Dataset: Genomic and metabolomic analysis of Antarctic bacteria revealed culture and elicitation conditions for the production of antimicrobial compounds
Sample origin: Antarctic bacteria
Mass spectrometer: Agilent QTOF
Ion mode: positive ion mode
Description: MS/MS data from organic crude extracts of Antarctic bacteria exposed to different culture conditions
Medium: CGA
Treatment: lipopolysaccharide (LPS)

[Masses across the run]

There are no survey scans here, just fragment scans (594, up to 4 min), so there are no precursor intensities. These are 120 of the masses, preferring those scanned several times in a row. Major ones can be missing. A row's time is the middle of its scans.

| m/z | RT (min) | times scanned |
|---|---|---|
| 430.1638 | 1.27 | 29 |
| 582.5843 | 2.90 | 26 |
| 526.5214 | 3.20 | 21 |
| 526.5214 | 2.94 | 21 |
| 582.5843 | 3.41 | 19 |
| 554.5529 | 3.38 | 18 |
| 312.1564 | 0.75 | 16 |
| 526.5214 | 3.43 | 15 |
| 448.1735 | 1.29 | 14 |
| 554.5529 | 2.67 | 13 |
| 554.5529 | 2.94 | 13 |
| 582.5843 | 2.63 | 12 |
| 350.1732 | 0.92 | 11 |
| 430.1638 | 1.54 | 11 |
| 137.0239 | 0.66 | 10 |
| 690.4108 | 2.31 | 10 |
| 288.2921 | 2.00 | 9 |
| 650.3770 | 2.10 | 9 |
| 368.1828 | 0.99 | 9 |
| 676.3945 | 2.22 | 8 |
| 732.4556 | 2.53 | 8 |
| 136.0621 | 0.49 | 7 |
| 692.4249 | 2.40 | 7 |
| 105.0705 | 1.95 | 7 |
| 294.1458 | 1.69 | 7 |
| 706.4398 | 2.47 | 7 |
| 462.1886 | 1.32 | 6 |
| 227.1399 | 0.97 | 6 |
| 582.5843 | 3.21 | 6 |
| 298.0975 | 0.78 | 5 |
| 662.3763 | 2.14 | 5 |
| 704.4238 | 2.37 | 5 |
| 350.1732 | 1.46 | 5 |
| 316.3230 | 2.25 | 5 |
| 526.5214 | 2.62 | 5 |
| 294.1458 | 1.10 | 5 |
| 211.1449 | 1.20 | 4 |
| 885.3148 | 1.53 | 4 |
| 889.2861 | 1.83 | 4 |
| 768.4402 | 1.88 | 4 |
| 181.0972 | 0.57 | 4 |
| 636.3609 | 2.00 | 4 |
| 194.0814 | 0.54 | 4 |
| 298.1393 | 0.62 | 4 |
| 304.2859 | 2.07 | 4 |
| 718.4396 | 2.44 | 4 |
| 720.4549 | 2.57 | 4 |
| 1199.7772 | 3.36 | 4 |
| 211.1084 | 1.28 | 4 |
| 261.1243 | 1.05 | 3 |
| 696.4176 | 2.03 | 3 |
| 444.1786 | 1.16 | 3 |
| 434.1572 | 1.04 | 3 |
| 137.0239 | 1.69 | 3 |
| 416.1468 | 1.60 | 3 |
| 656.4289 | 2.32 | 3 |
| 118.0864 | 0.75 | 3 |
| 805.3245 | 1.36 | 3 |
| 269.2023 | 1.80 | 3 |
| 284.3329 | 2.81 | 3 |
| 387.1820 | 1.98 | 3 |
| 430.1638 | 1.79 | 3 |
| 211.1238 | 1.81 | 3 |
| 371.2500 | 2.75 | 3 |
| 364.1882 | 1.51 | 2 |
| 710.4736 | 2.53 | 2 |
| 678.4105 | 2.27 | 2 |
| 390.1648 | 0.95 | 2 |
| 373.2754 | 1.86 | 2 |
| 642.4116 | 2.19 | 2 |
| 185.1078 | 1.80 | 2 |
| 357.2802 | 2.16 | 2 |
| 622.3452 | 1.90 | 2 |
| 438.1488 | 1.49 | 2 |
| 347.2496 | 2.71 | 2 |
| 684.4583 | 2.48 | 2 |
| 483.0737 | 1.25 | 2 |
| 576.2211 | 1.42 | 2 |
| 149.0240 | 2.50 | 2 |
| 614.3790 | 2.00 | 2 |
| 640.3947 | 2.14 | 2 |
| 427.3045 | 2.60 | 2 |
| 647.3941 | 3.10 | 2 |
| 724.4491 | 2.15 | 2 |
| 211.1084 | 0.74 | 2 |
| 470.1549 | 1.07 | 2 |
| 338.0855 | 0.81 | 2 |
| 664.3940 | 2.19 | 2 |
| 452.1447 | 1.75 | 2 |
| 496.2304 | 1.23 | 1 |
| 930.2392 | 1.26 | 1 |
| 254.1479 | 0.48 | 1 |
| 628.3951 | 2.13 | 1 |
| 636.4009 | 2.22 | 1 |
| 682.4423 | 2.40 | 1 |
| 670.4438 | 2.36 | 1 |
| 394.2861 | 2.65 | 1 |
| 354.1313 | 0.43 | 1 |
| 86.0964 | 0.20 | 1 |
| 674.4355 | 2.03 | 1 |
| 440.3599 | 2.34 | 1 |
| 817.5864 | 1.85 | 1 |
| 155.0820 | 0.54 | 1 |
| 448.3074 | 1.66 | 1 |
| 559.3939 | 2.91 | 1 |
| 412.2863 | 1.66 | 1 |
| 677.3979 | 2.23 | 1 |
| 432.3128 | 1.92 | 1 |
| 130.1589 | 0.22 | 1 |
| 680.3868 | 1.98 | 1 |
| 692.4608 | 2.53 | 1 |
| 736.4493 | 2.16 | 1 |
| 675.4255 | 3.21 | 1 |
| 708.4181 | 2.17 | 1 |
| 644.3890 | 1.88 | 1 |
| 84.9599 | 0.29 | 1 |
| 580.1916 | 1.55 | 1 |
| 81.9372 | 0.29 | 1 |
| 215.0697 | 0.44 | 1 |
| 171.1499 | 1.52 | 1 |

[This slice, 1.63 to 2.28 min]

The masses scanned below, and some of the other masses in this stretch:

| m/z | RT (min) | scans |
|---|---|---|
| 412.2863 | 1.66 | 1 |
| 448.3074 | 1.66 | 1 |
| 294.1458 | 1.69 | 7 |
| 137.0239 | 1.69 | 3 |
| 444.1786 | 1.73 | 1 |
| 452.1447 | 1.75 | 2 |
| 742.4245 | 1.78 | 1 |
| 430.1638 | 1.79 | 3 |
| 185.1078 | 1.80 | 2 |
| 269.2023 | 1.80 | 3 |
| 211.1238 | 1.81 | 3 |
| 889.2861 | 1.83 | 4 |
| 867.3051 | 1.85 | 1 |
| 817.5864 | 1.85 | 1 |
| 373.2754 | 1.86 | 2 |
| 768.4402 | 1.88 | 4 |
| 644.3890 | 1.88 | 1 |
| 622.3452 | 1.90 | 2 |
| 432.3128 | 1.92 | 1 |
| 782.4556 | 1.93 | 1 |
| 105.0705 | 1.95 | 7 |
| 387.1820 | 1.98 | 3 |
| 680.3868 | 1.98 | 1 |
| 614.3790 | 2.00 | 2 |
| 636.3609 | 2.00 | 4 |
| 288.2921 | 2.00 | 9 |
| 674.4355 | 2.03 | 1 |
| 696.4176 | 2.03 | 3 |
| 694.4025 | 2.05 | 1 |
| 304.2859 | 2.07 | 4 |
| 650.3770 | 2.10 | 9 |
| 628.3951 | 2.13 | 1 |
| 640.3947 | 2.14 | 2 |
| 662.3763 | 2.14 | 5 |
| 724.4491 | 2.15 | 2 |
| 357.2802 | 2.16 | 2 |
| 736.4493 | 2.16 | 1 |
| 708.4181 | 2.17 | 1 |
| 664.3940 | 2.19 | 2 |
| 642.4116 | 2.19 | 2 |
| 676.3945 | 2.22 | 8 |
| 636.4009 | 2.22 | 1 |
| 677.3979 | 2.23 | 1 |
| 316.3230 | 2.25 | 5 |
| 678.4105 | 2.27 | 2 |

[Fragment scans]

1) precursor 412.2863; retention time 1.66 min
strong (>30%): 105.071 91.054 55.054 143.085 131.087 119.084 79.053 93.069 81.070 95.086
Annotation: Tentative formulas, best first: C23H42NO3S+ 0.73. The first would be C23H41NO3S as [M+H]+. Under C23H42NO3S+: peaks explained: 143.085 C11H11+, 131.087 C7H15S+, 119.084 C9H11+, 105.071 C5H13S+, 95.086 C7H11+, 93.069 C7H9+, 91.054 C7H7+, 81.070 C6H9+, 79.053 C6H7+, 55.054 C4H7+.

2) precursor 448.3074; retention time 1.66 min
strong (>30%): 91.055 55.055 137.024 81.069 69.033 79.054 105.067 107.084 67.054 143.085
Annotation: Composition C26H42NO5+; not identified further. This scan alone may not settle the call. Confidence 0.91.
Peak assignments:
55.055 C4H7+
67.054 C5H7+
69.033 C4H5O+
79.054 C6H7+
81.069 C6H9+
91.055 C7H7+
107.084 C8H11+
137.024 C7H5O3+
143.085 C11H11+

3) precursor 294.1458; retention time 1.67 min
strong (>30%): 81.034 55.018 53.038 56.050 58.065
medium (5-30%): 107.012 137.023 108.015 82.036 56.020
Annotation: Fragments with one fitting formula: 58.065 C3H8N+, 56.050 C3H6N+, 55.018 C3H3O+. Tentative formulas, best first: C11H24N3O4S+ 0.12.

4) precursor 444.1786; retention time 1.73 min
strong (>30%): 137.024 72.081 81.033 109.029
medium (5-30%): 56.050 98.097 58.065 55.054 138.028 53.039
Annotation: C22H26N3O7+; most likely C22H25N3O7 as [M+H]+. No structure assigned. Confidence 0.71.
Peak assignments:
53.039 C4H5+
55.054 C4H7+
56.050 C3H6N+
58.065 C3H8N+
72.081 C4H10N+
81.033 C5H5O+
98.097 C6H12N+
109.029 C6H5O2+
137.024 C7H5O3+
Structure candidates for C22H25N3O7 [M+H]+, most likely first:
Photobactin, CC1OC(c2cccc(O)c2O)=NC1C(=O)NCCCCNC(=O)c1cccc(O)c1O: 0.53
none of these: 0.47

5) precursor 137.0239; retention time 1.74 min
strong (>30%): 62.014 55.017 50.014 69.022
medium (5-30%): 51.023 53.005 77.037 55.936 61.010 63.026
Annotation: C7H5O3+; most likely C7H4O3 as [M+H]+. No structure assigned. Confidence 0.80.
Peak assignments:
51.023 C4H3+
55.017 C3H3O+
Structure candidates for C7H4O3 [M+H]+, most likely first:
2,5-dihydroxybicyclo[4.1.0]hepta-1,3,5-trien-7-one, O=c1c2c(O)ccc(O)c12: 0.23
2,3-dihydroxybicyclo[4.1.0]hepta-1(6),2,4-trien-7-one, O=c1c2ccc(O)c(O)c12: 0.09
5,6-dioxocyclohexa-1,3-diene-1-carbaldehyde, O=CC1=CC=CC(=O)C1=O: 0.09
O=Cc1ccc(O)c2c1O2: 0.06
none of these: 0.53

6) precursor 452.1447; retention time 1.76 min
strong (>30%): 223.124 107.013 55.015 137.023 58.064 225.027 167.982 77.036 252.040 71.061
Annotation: Fragments with one fitting formula: 71.061 C3H7N2+, 58.064 C3H8N+.

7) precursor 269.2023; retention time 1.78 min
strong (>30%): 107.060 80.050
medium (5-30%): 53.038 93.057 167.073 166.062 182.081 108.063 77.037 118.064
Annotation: Likely 6PPD, CC(C)CC(C)Nc1ccc(Nc2ccccc2)cc1 (C18H24N2, [M+H]+). Confidence 0.88. Class: Organonitrogen compounds.
Peak assignments:
53.038 C4H5+
80.050 C5H6N+
107.060 C6H7N2+
118.064 C8H8N+
Structure candidates for C18H24N2 [M+H]+, most likely first:
6PPD, CC(C)CC(C)Nc1ccc(Nc2ccccc2)cc1: 0.88
4-N-hexan-2-yl-1-N-phenylbenzene-1,4-diamine, CCCCC(C)Nc1ccc(Nc2ccccc2)cc1: 0.04
none of these: 0.08

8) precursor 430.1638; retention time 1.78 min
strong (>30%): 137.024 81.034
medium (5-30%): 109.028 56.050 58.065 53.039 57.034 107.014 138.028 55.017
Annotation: Fragments with one fitting formula: 58.065 C3H8N+, 57.034 C3H5O+, 56.050 C3H6N+, 55.017 C3H3O+, 53.039 C4H5+.

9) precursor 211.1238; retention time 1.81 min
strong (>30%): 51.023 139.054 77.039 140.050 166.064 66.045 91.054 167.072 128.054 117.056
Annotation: C14H15N2+; most likely C14H14N2 as [M+H]+. No structure assigned. Confidence 0.87.
Peak assignments:
51.023 C4H3+
77.039 C6H5+
91.054 C7H7+
139.054 C11H7+
140.050 C10H6N+
166.064 C12H8N+
Structure candidates for C14H14N2 [M+H]+, most likely first:
N,N-diphenylaziridin-1-amine, c1ccc(N(c2ccccc2)N2CC2)cc1: 0.07
2-ethenyl-1,1-diphenylhydrazine, C=CNN(c1ccccc1)c1ccccc1: 0.05
none of these: 0.88

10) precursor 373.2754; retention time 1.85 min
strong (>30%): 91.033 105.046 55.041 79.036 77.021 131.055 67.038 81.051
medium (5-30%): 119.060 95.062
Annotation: Best ion formula, uncertain: C24H37O3+. This scan alone may not settle the call. Much of the strong signal is not assigned to this ion.

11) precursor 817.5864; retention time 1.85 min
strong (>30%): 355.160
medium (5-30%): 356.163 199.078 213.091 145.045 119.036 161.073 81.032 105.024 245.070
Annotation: Best ion formula, uncertain: C48H81O10+. This scan alone may not settle the call.

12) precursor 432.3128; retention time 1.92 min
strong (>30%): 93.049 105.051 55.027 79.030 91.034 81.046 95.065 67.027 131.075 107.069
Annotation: Best ion formula, uncertain: C26H42NO4+. This scan alone may not settle the call. Much of the strong signal is not assigned to this ion.

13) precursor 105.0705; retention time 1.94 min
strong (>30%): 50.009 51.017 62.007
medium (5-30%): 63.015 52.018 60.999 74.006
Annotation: Composition C8H9+; not identified further. Much of the strong signal is not assigned to this ion.

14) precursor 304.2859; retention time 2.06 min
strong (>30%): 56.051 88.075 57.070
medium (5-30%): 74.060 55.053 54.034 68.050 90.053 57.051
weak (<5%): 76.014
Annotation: C17H38NO3+; most likely C17H37NO3 as [M+H]+. No structure assigned. Confidence 0.75.
Peak assignments:
54.034 C3H4N+
55.053 C4H7+
56.051 C3H6N+
57.070 C4H9+
68.050 C4H6N+
74.060 C3H8NO+
88.075 C4H10NO+
Structure candidates for C17H37NO3 [M+H]+, most likely first:
N,N-bis(2-hydroxyethyl)tridecan-1-amine oxide, CCCCCCCCCCCCC[N+]([O-])(CCO)CCO: 0.12
CCCCCCCCCCCC[N+]([O-])(CCO)CCCO (in silico): 0.03
none of these: 0.85

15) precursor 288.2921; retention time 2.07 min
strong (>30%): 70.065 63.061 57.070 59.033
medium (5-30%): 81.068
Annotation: Fragments with one fitting formula: 70.065 C4H8N+, 57.070 C4H9+. Possible markers: 70.065 (proline immonium).

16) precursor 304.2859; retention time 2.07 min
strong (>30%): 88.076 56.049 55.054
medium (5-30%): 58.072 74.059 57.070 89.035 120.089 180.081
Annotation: Best ion formula, uncertain: C17H38NO3+. Confidence 0.80.
Peak assignments:
55.054 C4H7+
56.049 C3H6N+
57.070 C4H9+
74.059 C3H8NO+
88.076 C4H10NO+
Structure candidates for C17H37NO3 [M+H]+, most likely first:
CCCCCCCCCCCCOCN(CCO)CCO (in silico): 0.06
N,N-bis(2-hydroxyethyl)tridecan-1-amine oxide, CCCCCCCCCCCCC[N+]([O-])(CCO)CCO: 0.05
3-[dodecyl(2-hydroxyethyl)amino]propane-1,2-diol, CCCCCCCCCCCCN(CCO)CC(O)CO: 0.03
none of these: 0.86

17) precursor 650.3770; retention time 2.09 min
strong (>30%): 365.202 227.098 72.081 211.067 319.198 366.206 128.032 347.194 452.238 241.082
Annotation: Fragments with one fitting formula: 72.081 C4H10N+.

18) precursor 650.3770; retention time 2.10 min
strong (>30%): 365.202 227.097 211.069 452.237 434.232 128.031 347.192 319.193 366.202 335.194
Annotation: No confident match or formula.

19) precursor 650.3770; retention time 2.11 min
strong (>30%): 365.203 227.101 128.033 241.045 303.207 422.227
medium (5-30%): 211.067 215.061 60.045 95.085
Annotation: Fragments with one fitting formula: 60.045 C2H6NO+.

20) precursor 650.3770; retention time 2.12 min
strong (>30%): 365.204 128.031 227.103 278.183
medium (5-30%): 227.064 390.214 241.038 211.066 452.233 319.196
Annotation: No annotation.

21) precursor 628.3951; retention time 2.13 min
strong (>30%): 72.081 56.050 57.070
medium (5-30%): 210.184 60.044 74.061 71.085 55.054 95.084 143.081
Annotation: Fragments with one fitting formula: 74.061 C3H8NO+, 72.081 C4H10N+, 71.085 C5H11+, 60.044 C2H6NO+, 57.070 C4H9+, 56.050 C3H6N+, 55.054 C4H7+.

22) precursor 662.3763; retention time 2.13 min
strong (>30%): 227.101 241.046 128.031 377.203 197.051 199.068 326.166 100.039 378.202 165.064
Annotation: Fragments with one fitting formula: 100.039 C4H6NO2+.

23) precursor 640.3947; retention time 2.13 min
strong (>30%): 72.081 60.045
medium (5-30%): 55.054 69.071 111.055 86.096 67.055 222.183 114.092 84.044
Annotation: Fragments with one fitting formula: 86.096 C5H12N+, 84.044 C4H6NO+, 72.081 C4H10N+, 69.071 C5H9+, 67.055 C5H7+, 60.045 C2H6NO+, 55.054 C4H7+.

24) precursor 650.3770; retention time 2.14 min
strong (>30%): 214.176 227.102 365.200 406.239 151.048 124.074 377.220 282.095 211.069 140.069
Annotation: Unassigned.

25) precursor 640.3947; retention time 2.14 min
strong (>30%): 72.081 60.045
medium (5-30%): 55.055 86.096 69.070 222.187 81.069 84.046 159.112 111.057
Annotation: Fragments with one fitting formula: 86.096 C5H12N+, 72.081 C4H10N+, 69.070 C5H9+, 60.045 C2H6NO+, 55.055 C4H7+. Possible markers: 86.096 (leucine or isoleucine immonium).

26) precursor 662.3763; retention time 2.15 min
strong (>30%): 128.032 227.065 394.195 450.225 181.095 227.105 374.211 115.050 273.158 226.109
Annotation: Unassigned.

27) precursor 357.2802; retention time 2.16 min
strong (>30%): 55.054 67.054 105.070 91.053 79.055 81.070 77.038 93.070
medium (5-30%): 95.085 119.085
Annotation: Best ion formula, uncertain: C24H37O2+. Confidence 0.56.
Peak assignments:
55.054 C4H7+
67.054 C5H7+
77.038 C6H5+
79.055 C6H7+
81.070 C6H9+
91.053 C7H7+
93.070 C7H9+
95.085 C7H11+
105.070 C8H9+
119.085 C9H11+

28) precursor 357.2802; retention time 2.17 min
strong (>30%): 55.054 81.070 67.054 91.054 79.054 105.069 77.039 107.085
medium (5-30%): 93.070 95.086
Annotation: Best ion formula, uncertain: C24H37O2+. Confidence 0.56.
Peak assignments:
55.054 C4H7+
67.054 C5H7+
77.039 C6H5+
79.054 C6H7+
81.070 C6H9+
91.054 C7H7+
93.070 C7H9+
95.086 C7H11+
105.069 C8H9+
107.085 C8H11+

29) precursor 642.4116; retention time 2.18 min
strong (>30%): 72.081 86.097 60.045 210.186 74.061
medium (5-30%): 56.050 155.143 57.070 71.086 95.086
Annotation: Best ion formula, uncertain: C31H56N5O9+. Confidence 0.82.
Peak assignments:
56.050 C3H6N+
57.070 C4H9+
60.045 C2H6NO+
71.086 C5H11+
72.081 C4H10N+
74.061 C3H8NO+
86.097 C5H12N+
95.086 C7H11+
155.143 C10H19O+
210.186 C13H24NO+

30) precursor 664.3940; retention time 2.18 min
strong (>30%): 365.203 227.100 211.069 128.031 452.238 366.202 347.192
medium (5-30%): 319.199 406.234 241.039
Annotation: Best ion formula, uncertain: C31H55N5NaO9+. This ion alone may not settle the call. Confidence 0.75.
Peak assignments:
128.031 C3H7NNaO3+

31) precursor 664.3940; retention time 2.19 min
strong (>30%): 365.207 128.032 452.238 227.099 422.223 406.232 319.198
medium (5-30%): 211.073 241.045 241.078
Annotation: Best ion formula, uncertain: C31H55N5NaO9+. This ion alone may not settle the call. Confidence 0.74.
Peak assignments:
128.032 C3H7NNaO3+

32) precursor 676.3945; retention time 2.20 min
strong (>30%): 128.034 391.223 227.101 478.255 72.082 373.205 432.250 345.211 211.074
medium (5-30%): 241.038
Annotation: Fragments with one fitting formula: 72.082 C4H10N+. Tentative formulas, best first: C37H59NO8P+ 0.11.

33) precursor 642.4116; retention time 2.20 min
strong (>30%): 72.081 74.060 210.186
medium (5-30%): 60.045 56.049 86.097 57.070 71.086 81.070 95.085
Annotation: Best ion formula, uncertain: C31H56N5O9+. Confidence 0.82.
Peak assignments:
56.049 C3H6N+
57.070 C4H9+
60.045 C2H6NO+
71.086 C5H11+
72.081 C4H10N+
74.060 C3H8NO+
81.070 C6H9+
86.097 C5H12N+
95.085 C7H11+
210.186 C13H24NO+

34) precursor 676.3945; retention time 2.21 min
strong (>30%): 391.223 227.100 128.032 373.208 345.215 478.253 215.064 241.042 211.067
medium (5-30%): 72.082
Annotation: Fragments with one fitting formula: 72.082 C4H10N+.

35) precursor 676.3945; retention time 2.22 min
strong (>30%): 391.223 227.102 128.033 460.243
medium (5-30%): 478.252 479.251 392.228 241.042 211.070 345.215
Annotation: Unassigned.

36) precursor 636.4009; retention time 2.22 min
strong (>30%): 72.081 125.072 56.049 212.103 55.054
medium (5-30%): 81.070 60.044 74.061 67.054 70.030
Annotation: Fragments with one fitting formula: 125.072 C6H9N2O+, 81.070 C6H9+, 74.061 C3H8NO+, 72.081 C4H10N+, 70.030 C3H4NO+, 60.044 C2H6NO+, 56.049 C3H6N+, 55.054 C4H7+.

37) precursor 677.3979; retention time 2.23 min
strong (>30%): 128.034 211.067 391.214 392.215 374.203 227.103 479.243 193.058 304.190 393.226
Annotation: No annotation.

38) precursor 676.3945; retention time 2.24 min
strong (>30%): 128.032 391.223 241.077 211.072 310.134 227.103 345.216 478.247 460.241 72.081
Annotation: Fragments with one fitting formula: 72.081 C4H10N+.

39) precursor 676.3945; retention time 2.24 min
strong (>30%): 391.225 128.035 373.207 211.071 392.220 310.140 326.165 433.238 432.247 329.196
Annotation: Tentative formulas, best first: C37H59NO8P+ 0.12.

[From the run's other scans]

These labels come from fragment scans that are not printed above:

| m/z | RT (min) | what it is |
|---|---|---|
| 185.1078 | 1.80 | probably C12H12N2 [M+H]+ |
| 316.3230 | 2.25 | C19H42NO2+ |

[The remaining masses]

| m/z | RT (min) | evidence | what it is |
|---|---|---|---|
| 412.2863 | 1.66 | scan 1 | no label |
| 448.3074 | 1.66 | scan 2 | probably C26H42NO5+ |
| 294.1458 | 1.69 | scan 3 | no label |
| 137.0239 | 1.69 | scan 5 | probably C7H4O3 [M+H]+ |
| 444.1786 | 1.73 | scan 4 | probably C22H25N3O7 [M+H]+ |
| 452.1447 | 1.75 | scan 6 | no label |
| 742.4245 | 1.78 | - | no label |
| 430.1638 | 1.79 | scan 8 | no label |
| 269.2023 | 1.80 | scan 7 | likely 6PPD, C18H24N2 [M+H]+, usually a lab contaminant |
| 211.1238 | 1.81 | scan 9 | probably C14H14N2 [M+H]+ |
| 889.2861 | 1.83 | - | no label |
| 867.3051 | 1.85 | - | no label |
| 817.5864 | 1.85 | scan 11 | tentatively C48H81O10+ |
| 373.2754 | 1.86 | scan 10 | tentatively C24H37O3+ (the spectrum may be mixed) |
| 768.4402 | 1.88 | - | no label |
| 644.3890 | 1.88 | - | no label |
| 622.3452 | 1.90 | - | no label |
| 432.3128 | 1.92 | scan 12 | tentatively C26H42NO4+ (the spectrum may be mixed) |
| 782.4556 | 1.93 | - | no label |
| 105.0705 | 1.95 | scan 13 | probably C8H9+ (the spectrum may be mixed) |
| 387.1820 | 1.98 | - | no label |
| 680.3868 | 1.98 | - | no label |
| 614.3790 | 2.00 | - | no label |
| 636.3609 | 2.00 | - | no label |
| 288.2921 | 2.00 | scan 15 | no label |
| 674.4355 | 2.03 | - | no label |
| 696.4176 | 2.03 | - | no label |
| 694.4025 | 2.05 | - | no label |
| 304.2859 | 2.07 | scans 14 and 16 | probably C17H37NO3 [M+H]+ |
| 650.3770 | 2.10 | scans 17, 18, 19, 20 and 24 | no label |
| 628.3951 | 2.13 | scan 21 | no label |
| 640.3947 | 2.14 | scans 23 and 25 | no label |
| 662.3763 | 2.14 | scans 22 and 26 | no label |
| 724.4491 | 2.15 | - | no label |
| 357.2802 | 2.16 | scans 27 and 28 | tentatively C24H37O2+ |
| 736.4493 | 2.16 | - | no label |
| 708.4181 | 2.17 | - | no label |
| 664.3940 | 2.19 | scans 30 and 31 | tentatively C31H55N5NaO9+ |
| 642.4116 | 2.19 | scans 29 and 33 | tentatively C31H56N5O9+ |
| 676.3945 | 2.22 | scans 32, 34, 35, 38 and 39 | no label |
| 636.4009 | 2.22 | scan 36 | no label |
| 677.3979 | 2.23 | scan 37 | no label |
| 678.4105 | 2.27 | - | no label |